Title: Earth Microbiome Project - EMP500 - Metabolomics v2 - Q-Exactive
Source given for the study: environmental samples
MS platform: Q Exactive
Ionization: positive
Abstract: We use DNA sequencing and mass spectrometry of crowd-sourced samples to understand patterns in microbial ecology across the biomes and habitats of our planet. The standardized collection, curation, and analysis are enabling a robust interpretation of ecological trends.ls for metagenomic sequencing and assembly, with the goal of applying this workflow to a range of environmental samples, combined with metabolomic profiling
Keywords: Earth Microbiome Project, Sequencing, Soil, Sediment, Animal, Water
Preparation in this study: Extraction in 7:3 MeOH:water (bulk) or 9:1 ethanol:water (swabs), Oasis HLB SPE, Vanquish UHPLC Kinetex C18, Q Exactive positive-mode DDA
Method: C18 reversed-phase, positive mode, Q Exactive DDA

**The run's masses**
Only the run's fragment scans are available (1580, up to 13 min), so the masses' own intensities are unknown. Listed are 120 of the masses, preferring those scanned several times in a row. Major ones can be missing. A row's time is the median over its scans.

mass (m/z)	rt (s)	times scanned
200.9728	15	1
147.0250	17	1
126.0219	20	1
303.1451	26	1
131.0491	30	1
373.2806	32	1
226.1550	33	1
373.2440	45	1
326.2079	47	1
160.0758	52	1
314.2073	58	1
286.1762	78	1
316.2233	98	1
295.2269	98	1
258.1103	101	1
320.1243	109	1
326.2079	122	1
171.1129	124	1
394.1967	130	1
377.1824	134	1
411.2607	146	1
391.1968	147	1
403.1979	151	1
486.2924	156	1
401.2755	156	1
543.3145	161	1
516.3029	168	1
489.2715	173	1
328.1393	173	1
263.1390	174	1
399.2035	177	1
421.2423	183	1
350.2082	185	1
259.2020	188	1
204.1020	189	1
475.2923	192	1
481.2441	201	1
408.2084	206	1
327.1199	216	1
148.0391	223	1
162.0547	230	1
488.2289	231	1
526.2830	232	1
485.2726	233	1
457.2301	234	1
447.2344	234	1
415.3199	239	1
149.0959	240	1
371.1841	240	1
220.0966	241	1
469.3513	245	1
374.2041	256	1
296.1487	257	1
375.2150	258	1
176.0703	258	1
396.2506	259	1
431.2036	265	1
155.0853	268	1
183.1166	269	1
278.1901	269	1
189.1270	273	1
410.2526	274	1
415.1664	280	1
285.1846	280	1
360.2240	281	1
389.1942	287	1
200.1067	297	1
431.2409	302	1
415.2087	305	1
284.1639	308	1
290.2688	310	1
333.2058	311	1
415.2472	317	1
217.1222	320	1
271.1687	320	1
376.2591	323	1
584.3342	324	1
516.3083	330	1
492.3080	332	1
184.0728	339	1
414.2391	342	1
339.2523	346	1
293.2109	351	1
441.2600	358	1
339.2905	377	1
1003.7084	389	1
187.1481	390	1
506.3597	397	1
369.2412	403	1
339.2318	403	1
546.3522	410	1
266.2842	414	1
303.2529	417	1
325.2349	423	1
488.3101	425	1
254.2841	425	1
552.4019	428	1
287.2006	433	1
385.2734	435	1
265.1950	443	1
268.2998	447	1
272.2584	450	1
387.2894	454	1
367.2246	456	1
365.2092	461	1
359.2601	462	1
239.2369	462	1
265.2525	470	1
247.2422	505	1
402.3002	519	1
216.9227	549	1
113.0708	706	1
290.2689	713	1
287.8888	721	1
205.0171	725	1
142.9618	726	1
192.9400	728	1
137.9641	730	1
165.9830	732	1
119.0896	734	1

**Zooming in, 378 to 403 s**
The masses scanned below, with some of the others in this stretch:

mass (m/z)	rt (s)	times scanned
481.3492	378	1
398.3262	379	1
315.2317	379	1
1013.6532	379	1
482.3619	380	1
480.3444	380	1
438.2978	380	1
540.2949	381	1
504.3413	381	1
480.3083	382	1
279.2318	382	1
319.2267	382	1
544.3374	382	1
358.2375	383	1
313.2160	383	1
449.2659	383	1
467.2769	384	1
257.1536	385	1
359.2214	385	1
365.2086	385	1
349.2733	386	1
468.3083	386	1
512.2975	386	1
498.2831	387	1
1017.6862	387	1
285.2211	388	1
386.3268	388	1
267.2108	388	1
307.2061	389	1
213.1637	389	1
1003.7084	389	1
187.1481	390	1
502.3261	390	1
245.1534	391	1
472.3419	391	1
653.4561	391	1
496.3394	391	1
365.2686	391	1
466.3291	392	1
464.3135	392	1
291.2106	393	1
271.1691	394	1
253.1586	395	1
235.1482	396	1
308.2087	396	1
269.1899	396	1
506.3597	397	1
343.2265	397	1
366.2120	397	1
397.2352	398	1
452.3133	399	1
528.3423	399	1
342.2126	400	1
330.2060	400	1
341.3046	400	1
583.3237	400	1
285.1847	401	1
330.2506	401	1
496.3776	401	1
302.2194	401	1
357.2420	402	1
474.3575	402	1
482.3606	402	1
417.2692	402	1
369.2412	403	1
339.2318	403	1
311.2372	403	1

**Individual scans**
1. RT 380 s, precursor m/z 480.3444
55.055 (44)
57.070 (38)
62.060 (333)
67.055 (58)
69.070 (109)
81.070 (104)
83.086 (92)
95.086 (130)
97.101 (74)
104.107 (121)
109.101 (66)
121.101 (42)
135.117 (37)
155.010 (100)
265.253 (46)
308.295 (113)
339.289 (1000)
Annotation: Likely the lipid LPC O-16:1 (C24H50NO6P, [M+H]+).
Annotated peaks:
  55.055 = C4H7+
  62.060 = C2H8NO+
  67.055 = C5H7+
  69.070 = C5H9+
  81.070 = C6H9+
  83.086 = C6H11+
  95.086 = C7H11+
  97.101 = C7H13+
  104.107 = C5H14NO+
  109.101 = C8H13+
  121.101 = C9H13+
  155.010 = C3H8O5P+
  265.253 = C18H33O+
  308.295 = C20H38NO+
  339.289 = C21H39O3+

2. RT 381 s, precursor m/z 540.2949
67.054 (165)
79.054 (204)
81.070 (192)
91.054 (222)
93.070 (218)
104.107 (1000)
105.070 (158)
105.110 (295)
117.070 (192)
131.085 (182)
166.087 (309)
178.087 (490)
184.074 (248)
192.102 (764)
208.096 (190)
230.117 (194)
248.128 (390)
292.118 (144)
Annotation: Tentative composition C31H42NO7+. This ion alone may not settle the call.
Annotated peaks:
  67.054 = C5H7+
  79.054 = C6H7+
  81.070 = C6H9+
  91.054 = C7H7+
  93.070 = C7H9+
  105.070 = C8H9+
  117.070 = C9H9+
  131.085 = C10H11+
  166.087 = C9H12NO2+
  178.087 = C10H12NO2+
  192.102 = C11H14NO2+
  208.096 = C11H14NO3+
  230.117 = C14H16NO2+
  248.128 = C14H18NO3+
  292.118 = C15H18NO5+

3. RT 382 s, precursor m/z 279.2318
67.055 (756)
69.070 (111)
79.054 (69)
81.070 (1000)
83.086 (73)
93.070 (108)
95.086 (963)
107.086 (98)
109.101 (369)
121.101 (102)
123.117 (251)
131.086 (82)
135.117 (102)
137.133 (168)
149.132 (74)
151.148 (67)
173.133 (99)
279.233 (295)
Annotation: The ion is C18H31O2+. Likely class: Fatty Acyls.
Annotated peaks:
  67.055 = C5H7+
  69.070 = C5H9+
  79.054 = C6H7+
  81.070 = C6H9+ (loss of C12H22O2)
  83.086 = C6H11+ (loss of C12H20O2)
  93.070 = C7H9+ (loss of C11H22O2)
  95.086 = C7H11+ (loss of C11H20O2)
  107.086 = C8H11+ (loss of C10H20O2)
  109.101 = C8H13+ (loss of C10H18O2)
  121.101 = C9H13+ (loss of C9H18O2)
  123.117 = C9H15+ (loss of C9H16O2)
  131.086 = C10H11+
  135.117 = C10H15+ (loss of C8H16O2)
  137.133 = C10H17+ (loss of C8H14O2)
  149.132 = C11H17+ (loss of C7H14O2)
  151.148 = C11H19+ (loss of C7H12O2)
  279.233 = precursor

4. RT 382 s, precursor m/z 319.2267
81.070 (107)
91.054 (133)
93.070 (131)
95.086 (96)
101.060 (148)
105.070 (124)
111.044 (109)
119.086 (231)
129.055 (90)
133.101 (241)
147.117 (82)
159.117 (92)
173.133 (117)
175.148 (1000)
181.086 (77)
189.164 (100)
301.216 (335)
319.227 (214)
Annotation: The ion is C20H31O3+.
Annotated peaks:
  81.070 = C6H9+
  91.054 = C7H7+
  93.070 = C7H9+
  95.086 = C7H11+
  101.060 = C5H9O2+
  105.070 = C8H9+
  111.044 = C6H7O2+
  119.086 = C9H11+
  129.055 = C6H9O3+ (loss of C14H22)
  133.101 = C10H13+ (loss of C10H18O3)
  147.117 = C11H15+ (loss of C9H16O3)
  159.117 = C12H15+ (loss of C8H16O3)
  173.133 = C13H17+ (loss of C7H14O3)
  175.148 = C13H19+ (loss of C7H12O3)
  181.086 = C10H13O3+ (loss of C10H18)
  189.164 = C14H21+ (loss of C6H10O3)
  301.216 = C20H29O2+ (loss of H2O)
  319.227 = precursor

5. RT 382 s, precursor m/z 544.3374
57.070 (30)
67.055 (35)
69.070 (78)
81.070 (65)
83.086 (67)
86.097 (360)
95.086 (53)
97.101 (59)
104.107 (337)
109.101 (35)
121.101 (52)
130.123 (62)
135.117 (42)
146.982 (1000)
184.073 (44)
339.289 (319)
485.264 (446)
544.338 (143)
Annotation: [M+Na]+ of LPC 18:1, C26H52NO7P.
Annotated peaks:
  69.070 = C5H9+
  81.070 = C6H9+
  83.086 = C6H11+
  86.097 = C5H12N+
  95.086 = C7H11+
  97.101 = C7H13+
  104.107 = C5H14NO+
  121.101 = C9H13+
  130.123 = C7H16NO+
  135.117 = C10H15+
  146.982 = C2H5NaO4P+
  339.289 = C21H39O3+
  485.264 = C23H43NaO7P+ (loss of C3H9N)
  544.338 = precursor

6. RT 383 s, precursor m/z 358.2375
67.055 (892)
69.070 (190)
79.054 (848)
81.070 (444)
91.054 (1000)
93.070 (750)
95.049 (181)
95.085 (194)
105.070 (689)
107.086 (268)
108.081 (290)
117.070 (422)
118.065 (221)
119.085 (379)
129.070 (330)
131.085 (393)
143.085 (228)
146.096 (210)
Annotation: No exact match. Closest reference: Canrenoic acid, CC12CCC(=O)C=C1C=CC1C2CCC2(C)C1CCC2(O)CCC(=O)O ([M+H]+ 359.2217), shifted by -0.9840 (+HN -O). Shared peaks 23, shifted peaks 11. So [M+H]+ of C22H31NO3. Suggests O replaced by NH (such as acid to amide). The link is tentative.
Annotated peaks:
  67.055 = C5H7+
  79.054 = C6H7+
  81.070 = C6H9+
  91.054 = C7H7+
  93.070 = C7H9+
  95.049 = C6H7O+
  95.085 = C7H11+
  105.070 = C8H9+
  107.086 = C8H11+
  108.081 = C7H10N+
  117.070 = C9H9+
  119.085 = C9H11+
  129.070 = C10H9+
  131.085 = C10H11+
  143.085 = C11H11+
  146.096 = C10H12N+

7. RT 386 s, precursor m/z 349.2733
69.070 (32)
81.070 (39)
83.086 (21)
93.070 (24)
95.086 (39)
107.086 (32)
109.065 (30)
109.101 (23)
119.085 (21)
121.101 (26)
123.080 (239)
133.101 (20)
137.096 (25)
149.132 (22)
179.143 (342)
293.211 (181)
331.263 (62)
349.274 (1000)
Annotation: The ion is C22H37O3+.
Annotated peaks:
  69.070 = C5H9+
  81.070 = C6H9+
  83.086 = C6H11+
  93.070 = C7H9+
  95.086 = C7H11+
  107.086 = C8H11+
  109.065 = C7H9O+
  109.101 = C8H13+
  119.085 = C9H11+
  121.101 = C9H13+
  123.080 = C8H11O+
  133.101 = C10H13+
  137.096 = C9H13O+
  149.132 = C11H17+
  179.143 = C12H19O+ (loss of C10H18O2)
  293.211 = C18H29O3+ (loss of C4H8)
  331.263 = C22H35O2+ (loss of H2O)
  349.274 = precursor

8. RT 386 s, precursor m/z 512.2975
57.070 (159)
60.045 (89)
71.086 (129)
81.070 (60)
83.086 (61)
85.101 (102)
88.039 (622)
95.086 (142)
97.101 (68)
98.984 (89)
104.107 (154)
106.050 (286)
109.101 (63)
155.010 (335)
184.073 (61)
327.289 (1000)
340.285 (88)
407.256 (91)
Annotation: A weak lead: LPS 17:0, C23H46NO9P, [M+H]+.
Annotated peaks:
  57.070 = C4H9+
  60.045 = C2H6NO+
  71.086 = C5H11+
  81.070 = C6H9+
  83.086 = C6H11+
  85.101 = C6H13+
  88.039 = C3H6NO2+
  95.086 = C7H11+
  97.101 = C7H13+
  98.984 = H4O4P+
  104.107 = C5H14NO+
  106.050 = C3H8NO3+
  109.101 = C8H13+
  155.010 = C3H8O5P+
  184.073 = C5H15NO4P+
  327.289 = C20H39O3+ (loss of C3H8NO6P)
  340.285 = C20H38NO3+ (loss of C3H9O6P)
  407.256 = C20H40O6P+ (loss of C3H7NO3)

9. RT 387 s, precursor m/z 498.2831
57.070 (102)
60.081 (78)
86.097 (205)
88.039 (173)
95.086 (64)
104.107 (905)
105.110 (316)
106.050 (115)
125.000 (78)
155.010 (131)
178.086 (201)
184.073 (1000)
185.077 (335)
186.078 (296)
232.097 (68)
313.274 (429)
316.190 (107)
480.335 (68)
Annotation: Likely the lipid LPS 16:0 (C22H44NO9P, [M+H]+). A better scan would help confirm this.
Annotated peaks:
  57.070 = C4H9+
  60.081 = C3H10N+
  86.097 = C5H12N+
  88.039 = C3H6NO2+
  95.086 = C7H11+
  104.107 = C5H14NO+
  106.050 = C3H8NO3+
  125.000 = C2H6O4P+
  155.010 = C3H8O5P+
  178.086 = C10H12NO2+
  184.073 = C5H15NO4P+
  232.097 = C13H14NO3+
  313.274 = C19H37O3+ (loss of C3H8NO6P)
  316.190 = C19H26NO3+

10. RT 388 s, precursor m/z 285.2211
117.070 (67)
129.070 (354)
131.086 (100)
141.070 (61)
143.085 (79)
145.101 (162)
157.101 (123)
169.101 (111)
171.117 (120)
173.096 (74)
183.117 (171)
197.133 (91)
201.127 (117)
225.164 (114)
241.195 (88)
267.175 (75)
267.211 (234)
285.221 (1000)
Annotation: The ion is C20H29O+.
Annotated peaks:
  117.070 = C9H9+ (loss of C11H20O)
  129.070 = C10H9+ (loss of C10H20O)
  131.086 = C10H11+ (loss of C10H18O)
  141.070 = C11H9+ (loss of C9H20O)
  143.085 = C11H11+ (loss of C9H18O)
  145.101 = C11H13+ (loss of C9H16O)
  157.101 = C12H13+ (loss of C8H16O)
  169.101 = C13H13+ (loss of C7H16O)
  171.117 = C13H15+ (loss of C7H14O)
  173.096 = C12H13O+ (loss of C8H16)
  183.117 = C14H15+ (loss of C6H14O)
  197.133 = C15H17+ (loss of C5H12O)
  201.127 = C14H17O+ (loss of C6H12)
  225.164 = C17H21+ (loss of C3H8O)
  241.195 = C18H25+ (loss of C2H4O)
  267.211 = C20H27+ (loss of H2O)
  285.221 = precursor

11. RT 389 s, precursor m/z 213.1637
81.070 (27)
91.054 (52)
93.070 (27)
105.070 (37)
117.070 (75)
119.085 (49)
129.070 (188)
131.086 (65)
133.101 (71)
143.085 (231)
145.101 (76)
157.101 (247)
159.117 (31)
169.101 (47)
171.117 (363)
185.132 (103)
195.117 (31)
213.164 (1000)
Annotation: The ion is C16H21+. Possibly formed in the source.
Annotated peaks:
  81.070 = C6H9+ (loss of C10H12)
  91.054 = C7H7+ (loss of C9H14)
  93.070 = C7H9+ (loss of C9H12)
  105.070 = C8H9+ (loss of C8H12)
  117.070 = C9H9+ (loss of C7H12)
  119.085 = C9H11+ (loss of C7H10)
  129.070 = C10H9+ (loss of C6H12)
  131.086 = C10H11+ (loss of C6H10)
  133.101 = C10H13+ (loss of C6H8)
  143.085 = C11H11+ (loss of C5H10)
  145.101 = C11H13+ (loss of C5H8)
  157.101 = C12H13+ (loss of C4H8)
  159.117 = C12H15+ (loss of C4H6)
  169.101 = C13H13+ (loss of C3H8)
  171.117 = C13H15+ (loss of C3H6)
  185.132 = C14H17+ (loss of C2H4)
  213.164 = precursor

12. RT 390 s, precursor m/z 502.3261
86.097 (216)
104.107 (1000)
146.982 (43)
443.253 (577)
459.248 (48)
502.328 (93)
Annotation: Ion C24H50NNaO6P+, likely [M+Na]+ of C24H50NO6P; structure open. Likely class: Glycerophospholipids.
Annotated peaks:
  86.097 = C5H12N+
  104.107 = C5H14NO+
  146.982 = C2H5NaO4P+
  443.253 = C21H41NaO6P+ (loss of C3H9N)
  502.328 = precursor

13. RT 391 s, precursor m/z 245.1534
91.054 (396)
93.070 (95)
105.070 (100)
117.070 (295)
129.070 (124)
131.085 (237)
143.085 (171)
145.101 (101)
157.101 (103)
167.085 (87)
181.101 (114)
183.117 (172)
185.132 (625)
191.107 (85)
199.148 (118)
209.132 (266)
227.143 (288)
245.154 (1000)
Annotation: The ion is C16H21O2+.
Annotated peaks:
  91.054 = C7H7+ (loss of C9H14O2)
  93.070 = C7H9+ (loss of C9H12O2)
  105.070 = C8H9+ (loss of C8H12O2)
  117.070 = C9H9+ (loss of C7H12O2)
  129.070 = C10H9+ (loss of C6H12O2)
  131.085 = C10H11+ (loss of C6H10O2)
  143.085 = C11H11+ (loss of C5H10O2)
  145.101 = C11H13+ (loss of C5H8O2)
  157.101 = C12H13+ (loss of C4H8O2)
  167.085 = C13H11+
  181.101 = C14H13+
  183.117 = C14H15+ (loss of C2H6O2)
  185.132 = C14H17+ (loss of C2H4O2)
  191.107 = C12H15O2+ (loss of C4H6)
  199.148 = C15H19+ (loss of CH2O2)
  209.132 = C16H17+ (loss of 2 H2O)
  227.143 = C16H19O+ (loss of H2O)
  245.154 = precursor

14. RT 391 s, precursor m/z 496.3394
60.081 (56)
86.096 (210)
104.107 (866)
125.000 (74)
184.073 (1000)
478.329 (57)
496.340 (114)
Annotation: Fragments are those of a lysophosphatidylcholine. Mass fits LPC 16:0, C24H50NO7P, as [M+H]+.
Annotated peaks:
  60.081 = C3H10N+
  86.096 = C5H12N+
  104.107 = C5H14NO+
  125.000 = C2H6O4P+
  184.073 = C5H15NO4P+
  478.329 = C24H49NO6P+ (loss of H2O)
  496.340 = precursor

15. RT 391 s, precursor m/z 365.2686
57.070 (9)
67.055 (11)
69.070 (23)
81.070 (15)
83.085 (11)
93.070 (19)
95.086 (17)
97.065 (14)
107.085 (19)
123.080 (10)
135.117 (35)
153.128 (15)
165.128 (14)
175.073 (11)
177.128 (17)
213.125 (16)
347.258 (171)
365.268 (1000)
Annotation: The ion is C22H37O4+.
Annotated peaks:
  57.070 = C4H9+
  67.055 = C5H7+
  69.070 = C5H9+
  81.070 = C6H9+
  83.085 = C6H11+
  93.070 = C7H9+
  95.086 = C7H11+
  97.065 = C6H9O+
  107.085 = C8H11+
  123.080 = C8H11O+
  135.117 = C10H15+
  153.128 = C10H17O+
  165.128 = C11H17O+
  177.128 = C12H17O+ (loss of C10H20O3)
  347.258 = C22H35O3+ (loss of H2O)
  365.268 = precursor

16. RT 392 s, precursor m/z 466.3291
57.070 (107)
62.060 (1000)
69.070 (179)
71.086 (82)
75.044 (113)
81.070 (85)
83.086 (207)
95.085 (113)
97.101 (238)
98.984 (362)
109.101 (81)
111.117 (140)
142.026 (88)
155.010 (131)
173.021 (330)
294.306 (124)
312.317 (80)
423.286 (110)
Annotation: Ion C23H49NO6P+, likely [M+H]+ of C23H48NO6P; structure open. Likely class: Glycerophospholipids.
Annotated peaks:
  57.070 = C4H9+
  62.060 = C2H8NO+
  69.070 = C5H9+
  71.086 = C5H11+
  75.044 = C3H7O2+
  81.070 = C6H9+
  83.086 = C6H11+
  95.085 = C7H11+
  97.101 = C7H13+
  98.984 = H4O4P+
  109.101 = C8H13+
  111.117 = C8H15+
  142.026 = C2H9NO4P+
  155.010 = C3H8O5P+
  173.021 = C3H10O6P+
  423.286 = C21H44O6P+ (loss of C2H5N)

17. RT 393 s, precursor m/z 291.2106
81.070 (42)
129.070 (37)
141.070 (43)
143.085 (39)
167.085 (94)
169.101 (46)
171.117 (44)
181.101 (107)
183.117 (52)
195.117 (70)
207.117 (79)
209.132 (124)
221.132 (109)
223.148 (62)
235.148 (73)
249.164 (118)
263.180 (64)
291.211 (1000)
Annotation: Tentative composition C22H27+.
Annotated peaks:
  81.070 = C6H9+
  129.070 = C10H9+ (loss of C12H18)
  141.070 = C11H9+ (loss of C11H18)
  143.085 = C11H11+ (loss of C11H16)
  167.085 = C13H11+ (loss of C9H16)
  169.101 = C13H13+ (loss of C9H14)
  171.117 = C13H15+ (loss of C9H12)
  181.101 = C14H13+ (loss of C8H14)
  183.117 = C14H15+ (loss of C8H12)
  195.117 = C15H15+ (loss of C7H12)
  207.117 = C16H15+ (loss of C6H12)
  209.132 = C16H17+ (loss of C6H10)
  221.132 = C17H17+ (loss of C5H10)
  223.148 = C17H19+ (loss of C5H8)
  235.148 = C18H19+ (loss of C4H8)
  249.164 = C19H21+ (loss of C3H6)
  263.180 = C20H23+ (loss of C2H4)
  291.211 = precursor

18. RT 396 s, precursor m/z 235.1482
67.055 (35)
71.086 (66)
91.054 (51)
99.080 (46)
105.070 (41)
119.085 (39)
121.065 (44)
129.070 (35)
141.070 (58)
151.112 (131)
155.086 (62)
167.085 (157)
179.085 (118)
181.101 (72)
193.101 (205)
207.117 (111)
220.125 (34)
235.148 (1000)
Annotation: Tentative composition C18H19+.
Annotated peaks:
  67.055 = C5H7+ (loss of C13H12)
  71.086 = C5H11+ (loss of C13H8)
  91.054 = C7H7+ (loss of C11H12)
  105.070 = C8H9+ (loss of C10H10)
  119.085 = C9H11+ (loss of C9H8)
  129.070 = C10H9+ (loss of C8H10)
  141.070 = C11H9+ (loss of C7H10)
  155.086 = C12H11+ (loss of C6H8)
  167.085 = C13H11+ (loss of C5H8)
  179.085 = C14H11+ (loss of C4H8)
  181.101 = C14H13+ (loss of C4H6)
  193.101 = C15H13+ (loss of C3H6)
  207.117 = C16H15+ (loss of C2H4)
  220.125 = C17H16+•
  235.148 = precursor

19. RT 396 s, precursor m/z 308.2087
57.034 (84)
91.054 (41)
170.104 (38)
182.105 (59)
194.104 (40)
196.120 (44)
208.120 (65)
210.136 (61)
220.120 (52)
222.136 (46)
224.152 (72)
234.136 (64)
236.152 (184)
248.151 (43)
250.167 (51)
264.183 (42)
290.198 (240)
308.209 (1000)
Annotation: Neutral losses: H2O to 290.198. Fragments with one fitting formula: 91.054 C7H7+, 57.034 C3H5O+. Often a marker: 91.054 (benzyl or tropylium); isomers are possible.

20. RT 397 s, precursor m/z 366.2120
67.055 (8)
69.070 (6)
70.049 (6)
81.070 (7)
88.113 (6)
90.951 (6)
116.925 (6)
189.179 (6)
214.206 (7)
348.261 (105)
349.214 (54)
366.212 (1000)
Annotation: Fragments with one fitting formula: 81.070 C6H9+, 69.070 C5H9+, 67.055 C5H7+.

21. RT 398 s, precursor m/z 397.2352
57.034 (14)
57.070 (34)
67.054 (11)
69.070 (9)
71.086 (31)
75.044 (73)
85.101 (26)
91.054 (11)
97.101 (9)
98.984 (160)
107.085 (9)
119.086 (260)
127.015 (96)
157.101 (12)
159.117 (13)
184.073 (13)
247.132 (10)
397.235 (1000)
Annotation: Tentative composition C23H34NaO4+.
Annotated peaks:
  57.034 = C3H5O+
  57.070 = C4H9+
  67.054 = C5H7+
  71.086 = C5H11+
  75.044 = C3H7O2+
  85.101 = C6H13+
  91.054 = C7H7+
  119.086 = C9H11+
  127.015 = C7H4NaO+
  157.101 = C12H13+
  159.117 = C12H15+
  397.235 = precursor

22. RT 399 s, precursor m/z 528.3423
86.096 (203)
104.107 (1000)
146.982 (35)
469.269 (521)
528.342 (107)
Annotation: Likely the lipid LPC O-18:2 (C26H52NO6P, [M+Na]+).
Annotated peaks:
  86.096 = C5H12N+
  104.107 = C5H14NO+
  469.269 = C23H43NaO6P+ (loss of C3H9N)
  528.342 = precursor

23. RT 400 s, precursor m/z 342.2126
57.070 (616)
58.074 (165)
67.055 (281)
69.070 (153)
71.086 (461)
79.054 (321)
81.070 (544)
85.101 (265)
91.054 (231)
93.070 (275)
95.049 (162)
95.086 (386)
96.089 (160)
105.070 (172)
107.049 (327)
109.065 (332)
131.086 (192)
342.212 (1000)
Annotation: Ranked ion formulas (unconfirmed): C14H32NO8+ 0.75. If C14H32NO8+: fragments: 131.086 C10H11+, 109.065 C7H9O+, 107.049 C7H7O+, 105.070 C8H9+, 95.086 C7H11+, 95.049 C6H7O+, 93.070 C7H9+, 91.054 C7H7+, 85.101 C6H13+, 81.070 C6H9+, 79.054 C6H7+, 71.086 C5H11+, 69.070 C5H9+, 67.055 C5H7+, 57.070 C4H9+.

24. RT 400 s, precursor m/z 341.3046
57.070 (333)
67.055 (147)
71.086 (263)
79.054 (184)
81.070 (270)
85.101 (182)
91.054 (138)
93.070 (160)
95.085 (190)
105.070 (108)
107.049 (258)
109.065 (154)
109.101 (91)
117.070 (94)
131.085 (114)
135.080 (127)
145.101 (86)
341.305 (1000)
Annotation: Tentative composition C21H41O3+. Possibly formed in the source.
Annotated peaks:
  57.070 = C4H9+
  67.055 = C5H7+
  71.086 = C5H11+
  79.054 = C6H7+
  81.070 = C6H9+
  85.101 = C6H13+
  91.054 = C7H7+
  93.070 = C7H9+
  95.085 = C7H11+
  105.070 = C8H9+
  107.049 = C7H7O+
  109.065 = C7H9O+
  109.101 = C8H13+
  117.070 = C9H9+
  131.085 = C10H11+
  135.080 = C9H11O+
  145.101 = C11H13+
  341.305 = precursor

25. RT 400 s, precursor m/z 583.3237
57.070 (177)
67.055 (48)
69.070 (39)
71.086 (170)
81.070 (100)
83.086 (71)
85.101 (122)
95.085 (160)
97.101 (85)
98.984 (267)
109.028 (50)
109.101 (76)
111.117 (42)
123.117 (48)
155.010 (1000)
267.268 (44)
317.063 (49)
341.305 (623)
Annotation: Likely the lipid LPI 18:0 (C27H53O12P, [M+H-H2O]+).
Annotated peaks:
  57.070 = C4H9+
  67.055 = C5H7+
  71.086 = C5H11+
  81.070 = C6H9+
  83.086 = C6H11+
  85.101 = C6H13+
  95.085 = C7H11+
  97.101 = C7H13+
  98.984 = H4O4P+
  109.028 = C6H5O2+
  109.101 = C8H13+
  111.117 = C8H15+
  123.117 = C9H15+
  155.010 = C3H8O5P+
  267.268 = C18H35O+
  317.063 = C9H18O10P+
  341.305 = C21H41O3+

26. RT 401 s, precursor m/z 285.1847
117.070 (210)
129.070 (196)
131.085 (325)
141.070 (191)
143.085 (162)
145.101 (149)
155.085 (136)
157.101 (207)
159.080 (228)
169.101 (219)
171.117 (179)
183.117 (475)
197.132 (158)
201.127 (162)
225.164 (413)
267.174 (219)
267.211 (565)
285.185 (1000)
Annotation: The ion is C19H25O2+.
Annotated peaks:
  117.070 = C9H9+ (loss of C10H16O2)
  129.070 = C10H9+ (loss of C9H16O2)
  131.085 = C10H11+ (loss of C9H14O2)
  141.070 = C11H9+ (loss of C8H16O2)
  143.085 = C11H11+ (loss of C8H14O2)
  145.101 = C11H13+ (loss of C8H12O2)
  155.085 = C12H11+ (loss of C7H14O2)
  157.101 = C12H13+ (loss of C7H12O2)
  159.080 = C11H11O+ (loss of C8H14O)
  169.101 = C13H13+ (loss of C6H12O2)
  171.117 = C13H15+ (loss of C6H10O2)
  183.117 = C14H15+ (loss of C5H10O2)
  197.132 = C15H17+ (loss of C4H8O2)
  201.127 = C14H17O+ (loss of C5H8O)
  225.164 = C17H21+ (loss of C2H4O2)
  267.174 = C19H23O+ (loss of H2O)
  285.185 = precursor

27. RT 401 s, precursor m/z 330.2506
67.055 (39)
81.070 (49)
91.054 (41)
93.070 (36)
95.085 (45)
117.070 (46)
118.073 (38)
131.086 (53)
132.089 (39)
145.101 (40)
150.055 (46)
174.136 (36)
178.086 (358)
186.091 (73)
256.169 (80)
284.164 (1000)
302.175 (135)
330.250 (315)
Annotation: Tentative composition C22H33O2+. What was isolated is the M+1 isotope of that ion.

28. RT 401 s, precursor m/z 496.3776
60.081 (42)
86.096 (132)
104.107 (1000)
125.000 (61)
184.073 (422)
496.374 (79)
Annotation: Likely the lipid LPC O-17:0 (C25H54NO6P, [M+H]+).
Annotated peaks:
  60.081 = C3H10N+
  86.096 = C5H12N+
  104.107 = C5H14NO+
  125.000 = C2H6O4P+
  184.073 = C5H15NO4P+
  496.374 = precursor

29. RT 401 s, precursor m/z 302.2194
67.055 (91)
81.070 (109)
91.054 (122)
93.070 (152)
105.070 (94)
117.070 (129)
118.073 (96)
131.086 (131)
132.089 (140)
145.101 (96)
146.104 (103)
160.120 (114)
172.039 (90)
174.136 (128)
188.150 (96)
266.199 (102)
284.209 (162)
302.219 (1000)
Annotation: The ion is C20H29O2+. What was isolated is the M+1 isotope of that ion.

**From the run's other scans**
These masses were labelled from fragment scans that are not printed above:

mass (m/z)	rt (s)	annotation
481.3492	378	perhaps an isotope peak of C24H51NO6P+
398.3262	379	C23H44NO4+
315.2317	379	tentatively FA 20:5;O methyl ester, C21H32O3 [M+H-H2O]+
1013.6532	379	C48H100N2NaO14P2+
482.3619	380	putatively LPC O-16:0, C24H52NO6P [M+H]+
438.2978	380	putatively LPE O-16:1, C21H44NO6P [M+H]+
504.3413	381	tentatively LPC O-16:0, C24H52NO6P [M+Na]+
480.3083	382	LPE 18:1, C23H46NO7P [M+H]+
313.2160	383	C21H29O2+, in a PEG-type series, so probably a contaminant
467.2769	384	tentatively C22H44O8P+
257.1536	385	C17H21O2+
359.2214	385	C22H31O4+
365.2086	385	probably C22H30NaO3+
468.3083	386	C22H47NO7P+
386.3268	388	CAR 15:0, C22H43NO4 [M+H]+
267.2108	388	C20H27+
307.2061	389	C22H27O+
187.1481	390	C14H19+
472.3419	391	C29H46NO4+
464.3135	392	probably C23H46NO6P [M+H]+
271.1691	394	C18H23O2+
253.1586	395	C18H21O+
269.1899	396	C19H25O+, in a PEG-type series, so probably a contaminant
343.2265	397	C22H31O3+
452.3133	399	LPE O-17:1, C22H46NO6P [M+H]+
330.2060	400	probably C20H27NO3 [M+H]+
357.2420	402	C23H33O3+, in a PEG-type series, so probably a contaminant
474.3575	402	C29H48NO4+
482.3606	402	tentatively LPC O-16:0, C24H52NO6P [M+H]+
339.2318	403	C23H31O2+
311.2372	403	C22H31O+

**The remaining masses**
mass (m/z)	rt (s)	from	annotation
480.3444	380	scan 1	likely LPC O-16:1, C24H50NO6P [M+H]+
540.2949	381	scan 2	tentatively C31H42NO7+
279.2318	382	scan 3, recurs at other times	C18H31O2+ (perhaps background, or a peak's tail)
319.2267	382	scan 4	C20H31O3+
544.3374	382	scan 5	LPC 18:1, C26H52NO7P [M+Na]+
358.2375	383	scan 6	probably C22H31NO3 [M+H]+
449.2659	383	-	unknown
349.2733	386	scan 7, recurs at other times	C22H37O3+ (perhaps background, or a peak's tail)
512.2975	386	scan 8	tentatively LPS 17:0, C23H46NO9P [M+H]+
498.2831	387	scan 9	likely LPS 16:0, C22H44NO9P [M+H]+
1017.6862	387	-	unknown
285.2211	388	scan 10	C20H29O+
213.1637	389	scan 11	C16H21+
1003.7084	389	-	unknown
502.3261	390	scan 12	probably C24H50NO6P [M+Na]+
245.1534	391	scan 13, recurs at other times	C16H21O2+ (perhaps background, or a peak's tail)
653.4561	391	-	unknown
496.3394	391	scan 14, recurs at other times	LPC 16:0, C24H50NO7P [M+H]+ (perhaps background, or a peak's tail)
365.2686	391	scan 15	C22H37O4+
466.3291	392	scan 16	probably C23H48NO6P [M+H]+
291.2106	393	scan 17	tentatively C22H27+
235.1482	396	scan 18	tentatively C18H19+
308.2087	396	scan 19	unknown
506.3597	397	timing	probably [M+H]+ of the molecule that gives 528.3423 (likely LPC O-18:2)
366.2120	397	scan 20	unknown
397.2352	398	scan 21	tentatively C23H34NaO4+
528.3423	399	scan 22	likely LPC O-18:2, C26H52NO6P [M+Na]+
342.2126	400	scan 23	unknown
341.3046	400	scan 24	tentatively C21H41O3+
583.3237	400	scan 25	likely LPI 18:0, C27H53O12P [M+H-H2O]+
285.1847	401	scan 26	C19H25O2+
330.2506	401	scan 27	perhaps an isotope peak of C22H33O2+
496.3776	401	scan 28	likely LPC O-17:0, C25H54NO6P [M+H]+
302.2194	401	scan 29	perhaps an isotope peak of C20H29O2+
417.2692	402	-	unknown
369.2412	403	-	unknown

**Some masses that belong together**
- At 399 s, 2 masses probably come from one molecule, likely LPC O-18:2 (C26H52NO6P): 528.3423 [M+Na]+ and 506.3597 [M+H]+.